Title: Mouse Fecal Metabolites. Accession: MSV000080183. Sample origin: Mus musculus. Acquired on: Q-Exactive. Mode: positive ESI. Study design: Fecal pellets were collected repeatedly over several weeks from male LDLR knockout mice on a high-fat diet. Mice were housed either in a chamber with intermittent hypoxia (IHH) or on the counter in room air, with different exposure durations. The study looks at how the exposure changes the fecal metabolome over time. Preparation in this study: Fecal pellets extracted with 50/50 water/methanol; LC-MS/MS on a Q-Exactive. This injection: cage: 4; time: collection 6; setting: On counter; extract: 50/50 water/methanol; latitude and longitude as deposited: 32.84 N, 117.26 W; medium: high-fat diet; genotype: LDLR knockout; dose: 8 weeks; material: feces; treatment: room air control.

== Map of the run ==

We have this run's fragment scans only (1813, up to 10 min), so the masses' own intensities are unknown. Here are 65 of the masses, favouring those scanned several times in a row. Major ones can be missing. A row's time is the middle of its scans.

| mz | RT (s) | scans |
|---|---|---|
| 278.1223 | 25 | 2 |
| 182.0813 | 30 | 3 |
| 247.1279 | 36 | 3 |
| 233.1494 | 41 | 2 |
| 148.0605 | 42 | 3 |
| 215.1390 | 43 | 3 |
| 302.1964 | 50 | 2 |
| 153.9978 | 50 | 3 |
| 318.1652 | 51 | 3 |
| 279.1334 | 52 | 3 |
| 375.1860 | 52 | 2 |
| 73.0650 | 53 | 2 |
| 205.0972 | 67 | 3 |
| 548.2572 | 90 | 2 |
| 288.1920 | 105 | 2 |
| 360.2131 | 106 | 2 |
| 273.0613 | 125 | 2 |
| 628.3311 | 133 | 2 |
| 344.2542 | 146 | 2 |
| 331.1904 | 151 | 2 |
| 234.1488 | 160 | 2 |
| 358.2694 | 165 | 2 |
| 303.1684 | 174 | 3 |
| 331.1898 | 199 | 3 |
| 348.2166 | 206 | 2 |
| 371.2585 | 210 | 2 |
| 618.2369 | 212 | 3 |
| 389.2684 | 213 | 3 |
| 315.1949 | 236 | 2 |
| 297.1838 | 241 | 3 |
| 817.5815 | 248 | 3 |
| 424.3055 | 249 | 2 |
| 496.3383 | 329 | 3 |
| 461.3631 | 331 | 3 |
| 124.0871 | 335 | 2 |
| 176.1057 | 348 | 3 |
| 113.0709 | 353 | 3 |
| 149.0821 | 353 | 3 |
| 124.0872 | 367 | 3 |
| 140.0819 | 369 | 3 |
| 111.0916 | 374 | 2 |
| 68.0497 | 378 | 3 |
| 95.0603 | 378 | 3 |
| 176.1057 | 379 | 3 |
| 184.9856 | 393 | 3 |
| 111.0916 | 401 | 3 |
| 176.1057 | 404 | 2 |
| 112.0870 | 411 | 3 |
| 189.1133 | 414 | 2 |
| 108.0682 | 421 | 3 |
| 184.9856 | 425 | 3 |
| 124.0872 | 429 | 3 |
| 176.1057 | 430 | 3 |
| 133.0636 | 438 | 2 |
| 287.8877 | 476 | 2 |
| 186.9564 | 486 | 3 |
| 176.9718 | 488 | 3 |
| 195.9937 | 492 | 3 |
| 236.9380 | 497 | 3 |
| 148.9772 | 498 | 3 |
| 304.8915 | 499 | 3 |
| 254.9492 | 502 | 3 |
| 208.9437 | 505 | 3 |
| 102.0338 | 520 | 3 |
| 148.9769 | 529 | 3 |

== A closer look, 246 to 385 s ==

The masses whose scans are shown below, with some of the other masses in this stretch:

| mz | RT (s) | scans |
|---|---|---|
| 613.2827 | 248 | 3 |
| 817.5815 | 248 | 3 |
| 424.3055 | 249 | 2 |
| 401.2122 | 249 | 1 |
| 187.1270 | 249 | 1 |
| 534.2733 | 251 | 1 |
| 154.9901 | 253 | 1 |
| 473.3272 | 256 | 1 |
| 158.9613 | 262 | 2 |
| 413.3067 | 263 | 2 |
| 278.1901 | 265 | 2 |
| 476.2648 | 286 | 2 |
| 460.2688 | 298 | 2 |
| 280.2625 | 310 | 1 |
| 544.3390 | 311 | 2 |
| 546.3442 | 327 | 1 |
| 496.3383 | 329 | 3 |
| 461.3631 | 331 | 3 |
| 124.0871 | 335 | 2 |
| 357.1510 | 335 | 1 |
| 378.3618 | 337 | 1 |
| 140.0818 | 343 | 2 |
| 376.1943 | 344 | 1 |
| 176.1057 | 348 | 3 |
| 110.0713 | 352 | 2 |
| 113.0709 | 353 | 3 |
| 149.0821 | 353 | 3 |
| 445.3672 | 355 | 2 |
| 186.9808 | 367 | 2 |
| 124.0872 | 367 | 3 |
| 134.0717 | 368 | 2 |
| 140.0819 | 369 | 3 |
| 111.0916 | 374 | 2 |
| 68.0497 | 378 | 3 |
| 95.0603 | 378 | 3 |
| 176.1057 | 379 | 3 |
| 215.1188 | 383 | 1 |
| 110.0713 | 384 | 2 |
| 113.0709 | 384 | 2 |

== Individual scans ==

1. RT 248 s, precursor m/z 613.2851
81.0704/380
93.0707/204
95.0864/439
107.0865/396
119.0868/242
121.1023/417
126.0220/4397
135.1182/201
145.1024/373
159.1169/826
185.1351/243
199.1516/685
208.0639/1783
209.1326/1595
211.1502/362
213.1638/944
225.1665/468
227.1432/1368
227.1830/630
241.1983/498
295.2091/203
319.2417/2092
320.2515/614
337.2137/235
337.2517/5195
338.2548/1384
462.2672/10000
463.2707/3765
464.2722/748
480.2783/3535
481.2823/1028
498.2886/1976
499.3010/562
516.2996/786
[M+NH4]+ of C26H45NO10S2; a weak lead is 3-Sulfocholyltaurine, CC(CCC(=O)NCCS(=O)(=O)O)C1CCC2C3C(O)CC4CC(OS(=O)(=O)O)CCC4(C)C3CC(O)C12C or something close to it. Likely class: Steroids and steroid derivatives.
Peak assignments: 516.2996 = C26H46NO7S+; 499.3010 = C25H43N2O8+; 498.2886 = C23H48NO6S2+; 462.2672 = C22H40NO9+; 241.1983 = C15H29S+; 227.1830 = C14H27S+; 227.1432 = C16H19O+; 225.1665 = C14H25S+; 213.1638 = C16H21+; 208.0639 = C7H14NO4S+; 199.1516 = C12H23S+; 159.1169 = C12H15+; 126.0220 = C2H8NO3S+; 95.0864 = C7H11+
Structure candidates for C26H45NO10S2 [M+NH4]+, most likely first: 3-Sulfocholyltaurine, CC(CCC(=O)NCCS(=O)(=O)O)C1CCC2C3C(O)CC4CC(OS(=O)(=O)O)CCC4(C)C3CC(O)C12C, p=0.28; CC(CCC(=O)NCCS(=O)(=O)O)C1CCC2C3C(OS(=O)(=O)O)CC4CC(O)CCC4(C)C3CC(O)C12C, p=0.14; CC(CCC(=O)NCCS(=O)(=O)O)C1CCC2C3C(O)CC4CC(O)CCC4(C)C3CC(OS(=O)(=O)O)C12C (in silico), p=0.03; none of these, p=0.55

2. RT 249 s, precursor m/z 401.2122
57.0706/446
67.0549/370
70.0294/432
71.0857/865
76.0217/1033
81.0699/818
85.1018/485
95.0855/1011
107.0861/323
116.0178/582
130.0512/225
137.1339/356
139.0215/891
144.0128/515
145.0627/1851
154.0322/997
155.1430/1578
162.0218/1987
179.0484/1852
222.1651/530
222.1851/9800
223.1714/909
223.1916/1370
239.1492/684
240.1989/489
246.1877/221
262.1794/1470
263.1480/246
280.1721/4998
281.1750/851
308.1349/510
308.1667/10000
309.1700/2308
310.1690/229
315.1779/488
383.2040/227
Ion C19H33N2O5S+, likely [M+H]+ of C19H32N2O5S; structure open. Likely class: Carboxylic acids and derivatives.
Peak assignments: 308.1667 = C17H26NO2S+; 280.1721 = C16H26NOS+; 262.1794 = C16H24NO2+; 222.1851 = C14H24NO+; 162.0218 = C5H8NO3S+; 155.1430 = C10H19O+; 154.0322 = C7H8NOS+; 139.0215 = C7H7OS+; 95.0855 = C7H11+; 85.1018 = C6H13+; 81.0699 = C6H9+; 76.0217 = C2H6NS+; 71.0857 = C5H11+; 70.0294 = C3H4NO+; 57.0706 = C4H9+

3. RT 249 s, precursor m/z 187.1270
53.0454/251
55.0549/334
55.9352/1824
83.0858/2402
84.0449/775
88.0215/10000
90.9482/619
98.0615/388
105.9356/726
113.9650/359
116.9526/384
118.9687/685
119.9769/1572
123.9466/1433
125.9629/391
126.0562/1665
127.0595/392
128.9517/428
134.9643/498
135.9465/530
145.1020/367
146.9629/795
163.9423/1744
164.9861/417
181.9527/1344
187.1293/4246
Tentative composition C9H19N2S+. The call may need more than this one scan.
Peak assignments: 88.0215 = C3H6NS+; 83.0858 = C6H11+
Structure candidates for C9H18N2S [M+H]+, most likely first: 3-cyclohexyl-1,1-dimethylthiourea, CN(C)C(=S)NC1CCCCC1, p=0.41; none of these, p=0.59

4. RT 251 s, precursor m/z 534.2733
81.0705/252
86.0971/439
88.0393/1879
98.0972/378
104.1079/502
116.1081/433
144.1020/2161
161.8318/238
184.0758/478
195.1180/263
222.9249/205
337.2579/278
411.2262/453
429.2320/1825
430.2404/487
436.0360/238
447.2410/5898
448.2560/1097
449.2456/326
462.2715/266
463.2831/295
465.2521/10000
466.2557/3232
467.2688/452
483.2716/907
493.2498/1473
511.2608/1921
Small ions: 104.1079 C5H14NO+, 88.0393 C3H6NO2+.

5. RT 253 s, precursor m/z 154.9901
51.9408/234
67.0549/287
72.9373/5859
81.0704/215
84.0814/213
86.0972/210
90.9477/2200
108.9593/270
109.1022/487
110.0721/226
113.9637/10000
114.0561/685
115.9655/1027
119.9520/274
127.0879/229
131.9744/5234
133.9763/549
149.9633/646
Reads as inorganic or metal-containing ion.

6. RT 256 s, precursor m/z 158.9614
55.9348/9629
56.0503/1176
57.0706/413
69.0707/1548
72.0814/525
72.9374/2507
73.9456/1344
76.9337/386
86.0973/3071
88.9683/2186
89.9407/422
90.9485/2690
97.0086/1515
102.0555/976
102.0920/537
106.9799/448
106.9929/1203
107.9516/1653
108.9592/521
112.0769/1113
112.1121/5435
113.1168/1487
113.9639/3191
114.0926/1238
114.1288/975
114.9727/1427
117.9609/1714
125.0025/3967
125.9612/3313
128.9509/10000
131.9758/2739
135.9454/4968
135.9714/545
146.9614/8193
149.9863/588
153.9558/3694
Reads as salt cluster ion.

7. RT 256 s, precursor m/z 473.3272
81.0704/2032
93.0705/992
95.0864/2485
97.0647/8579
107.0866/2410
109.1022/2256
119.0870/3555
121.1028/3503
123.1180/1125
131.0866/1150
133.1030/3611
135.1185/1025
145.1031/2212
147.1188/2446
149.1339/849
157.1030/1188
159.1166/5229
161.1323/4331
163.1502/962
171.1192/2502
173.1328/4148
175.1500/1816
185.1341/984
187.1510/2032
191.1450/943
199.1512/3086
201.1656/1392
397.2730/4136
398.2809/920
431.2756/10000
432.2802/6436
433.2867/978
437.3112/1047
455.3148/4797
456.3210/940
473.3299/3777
Ion formula C29H45O5+; adduct and structure open. A better scan would help confirm this.

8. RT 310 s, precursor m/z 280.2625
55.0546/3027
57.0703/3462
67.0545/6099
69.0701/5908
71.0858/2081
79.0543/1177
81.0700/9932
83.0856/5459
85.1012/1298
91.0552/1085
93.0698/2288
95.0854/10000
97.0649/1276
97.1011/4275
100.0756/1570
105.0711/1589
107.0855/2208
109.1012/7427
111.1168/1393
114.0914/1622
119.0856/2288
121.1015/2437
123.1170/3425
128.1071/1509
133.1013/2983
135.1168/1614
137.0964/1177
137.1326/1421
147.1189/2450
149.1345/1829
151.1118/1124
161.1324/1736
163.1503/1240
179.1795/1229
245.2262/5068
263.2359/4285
A weak lead: FA 18:2 amide, C18H33NO, [M+H]+.
Peak assignments: 263.2359 = C18H31O+; 245.2262 = C18H29+; 179.1795 = C13H23+; 151.1118 = C10H15O+; 137.1326 = C10H17+; 137.0964 = C9H13O+; 135.1168 = C10H15+; 133.1013 = C10H13+; 128.1071 = C7H14NO+; 123.1170 = C9H15+; 121.1015 = C9H13+; 119.0856 = C9H11+; 114.0914 = C6H12NO+; 111.1168 = C8H15+; 109.1012 = C8H13+; 107.0855 = C8H11+; 100.0756 = C5H10NO+; 97.1011 = C7H13+; 97.0649 = C6H9O+; 95.0854 = C7H11+; 93.0698 = C7H9+; 91.0552 = C7H7+; 85.1012 = C6H13+; 83.0856 = C6H11+; 81.0700 = C6H9+; 79.0543 = C6H7+; 71.0858 = C5H11+; 69.0701 = C5H9+; 67.0545 = C5H7+; 57.0703 = C4H9+; 55.0546 = C4H7+

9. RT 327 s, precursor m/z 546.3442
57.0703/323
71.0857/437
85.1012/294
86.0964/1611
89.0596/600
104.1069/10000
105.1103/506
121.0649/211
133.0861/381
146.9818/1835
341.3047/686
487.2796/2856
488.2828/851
Small ions: 104.1069 C5H14NO+, 89.0596 C4H9O2+, 86.0964 C5H12N+. Often a marker: 104.1069 (choline); isomers are possible.

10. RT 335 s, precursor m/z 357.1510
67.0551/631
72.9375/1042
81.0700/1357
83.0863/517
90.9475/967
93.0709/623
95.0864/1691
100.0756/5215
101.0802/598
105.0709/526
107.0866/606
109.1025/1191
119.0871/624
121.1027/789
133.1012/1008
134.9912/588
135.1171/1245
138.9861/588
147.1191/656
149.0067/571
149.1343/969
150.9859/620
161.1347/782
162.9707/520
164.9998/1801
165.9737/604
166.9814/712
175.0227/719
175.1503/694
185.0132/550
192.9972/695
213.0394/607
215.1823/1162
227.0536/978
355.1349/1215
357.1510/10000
Small ions: 135.1171 C10H15+, 133.1012 C10H13+, 95.0864 C7H11+, 93.0709 C7H9+, 83.0863 C6H11+, 81.0700 C6H9+, 67.0551 C5H7+.

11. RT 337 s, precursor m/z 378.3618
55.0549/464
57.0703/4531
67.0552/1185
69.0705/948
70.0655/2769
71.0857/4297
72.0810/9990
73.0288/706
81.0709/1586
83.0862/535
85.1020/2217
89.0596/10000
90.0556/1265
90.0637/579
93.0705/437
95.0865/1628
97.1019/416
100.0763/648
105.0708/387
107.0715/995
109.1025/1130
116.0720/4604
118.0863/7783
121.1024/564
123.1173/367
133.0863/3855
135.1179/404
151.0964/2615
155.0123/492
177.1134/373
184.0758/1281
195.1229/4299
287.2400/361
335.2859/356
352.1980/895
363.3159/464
Small ions: 133.0863 C6H13O3+, 118.0863 C5H12NO2+, 100.0763 C5H10NO+, 95.0865 C7H11+, 90.0556 C3H8NO2+, 89.0596 C4H9O2+, 85.1020 C6H13+, 83.0862 C6H11+, 81.0709 C6H9+, 73.0288 C3H5O2+, 72.0810 C4H10N+, 71.0857 C5H11+, 70.0655 C4H8N+, 69.0705 C5H9+, 67.0552 C5H7+, 57.0703 C4H9+. Often a marker: 133.0863 (polyethylene glycol unit), 89.0596 (polyethylene glycol unit), 70.0655 (proline immonium); isomers are possible.

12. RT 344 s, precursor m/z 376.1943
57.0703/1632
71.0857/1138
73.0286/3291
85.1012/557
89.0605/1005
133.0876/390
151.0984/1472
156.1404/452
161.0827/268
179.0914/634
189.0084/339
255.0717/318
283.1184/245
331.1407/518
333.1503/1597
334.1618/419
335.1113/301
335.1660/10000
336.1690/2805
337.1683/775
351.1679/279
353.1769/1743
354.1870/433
Small ions: 89.0605 C4H9O2+, 85.1012 C6H13+, 73.0286 C3H5O2+, 71.0857 C5H11+, 57.0703 C4H9+. Tentative formulas, best first: C21H30NO3S+, score 0.34.

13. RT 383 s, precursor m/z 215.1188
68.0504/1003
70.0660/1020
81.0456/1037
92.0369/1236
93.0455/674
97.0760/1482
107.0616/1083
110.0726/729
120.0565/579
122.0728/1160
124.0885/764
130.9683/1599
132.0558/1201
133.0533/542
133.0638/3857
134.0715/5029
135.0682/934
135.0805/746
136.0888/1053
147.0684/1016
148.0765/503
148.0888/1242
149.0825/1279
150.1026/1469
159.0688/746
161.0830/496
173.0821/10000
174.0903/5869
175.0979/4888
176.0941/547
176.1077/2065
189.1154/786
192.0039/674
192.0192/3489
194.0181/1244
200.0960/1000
Small ions: 97.0760 C5H9N2+, 81.0456 C4H5N2+, 70.0660 C4H8N+, 68.0504 C4H6N+.

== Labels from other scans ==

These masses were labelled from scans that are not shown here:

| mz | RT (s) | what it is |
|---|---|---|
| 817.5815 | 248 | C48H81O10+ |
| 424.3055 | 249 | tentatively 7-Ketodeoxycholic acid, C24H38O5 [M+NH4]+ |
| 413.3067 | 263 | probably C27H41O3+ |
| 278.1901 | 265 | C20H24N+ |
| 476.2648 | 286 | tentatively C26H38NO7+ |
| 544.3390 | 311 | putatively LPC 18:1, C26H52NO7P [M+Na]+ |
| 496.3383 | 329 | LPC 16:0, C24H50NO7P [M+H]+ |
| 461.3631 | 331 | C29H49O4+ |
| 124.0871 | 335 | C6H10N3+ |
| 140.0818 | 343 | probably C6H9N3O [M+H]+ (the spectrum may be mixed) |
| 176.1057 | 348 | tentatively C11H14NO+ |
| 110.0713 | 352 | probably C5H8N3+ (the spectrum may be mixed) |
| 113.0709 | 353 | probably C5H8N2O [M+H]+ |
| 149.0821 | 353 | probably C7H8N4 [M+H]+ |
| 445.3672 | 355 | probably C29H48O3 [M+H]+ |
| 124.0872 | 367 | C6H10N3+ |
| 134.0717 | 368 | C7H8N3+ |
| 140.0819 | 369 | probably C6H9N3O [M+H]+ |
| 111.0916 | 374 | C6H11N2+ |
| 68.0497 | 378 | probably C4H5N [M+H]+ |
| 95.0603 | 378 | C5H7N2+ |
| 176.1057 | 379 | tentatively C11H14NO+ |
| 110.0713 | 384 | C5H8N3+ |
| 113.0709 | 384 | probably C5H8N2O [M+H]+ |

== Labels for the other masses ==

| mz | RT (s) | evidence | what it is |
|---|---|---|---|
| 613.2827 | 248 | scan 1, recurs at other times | tentatively 3-Sulfocholyltaurine or an isomer, C26H45NO10S2 [M+NH4]+ (perhaps background, or a peak's tail) |
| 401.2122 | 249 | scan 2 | probably C19H32N2O5S [M+H]+ |
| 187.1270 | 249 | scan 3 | tentatively C9H19N2S+ |
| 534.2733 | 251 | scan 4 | not assigned |
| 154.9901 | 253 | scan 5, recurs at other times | probably an inorganic or metal-containing ion (perhaps background, or a peak's tail) |
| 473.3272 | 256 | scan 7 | probably C29H45O5+ |
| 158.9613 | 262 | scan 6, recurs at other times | probably a salt cluster ion (perhaps background, or a peak's tail) |
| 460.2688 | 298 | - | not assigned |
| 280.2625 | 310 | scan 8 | tentatively FA 18:2 amide, C18H33NO [M+H]+ |
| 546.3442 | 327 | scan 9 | not assigned |
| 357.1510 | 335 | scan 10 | not assigned |
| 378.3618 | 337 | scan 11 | not assigned |
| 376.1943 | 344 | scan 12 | not assigned |
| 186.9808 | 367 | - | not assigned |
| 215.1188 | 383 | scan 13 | not assigned |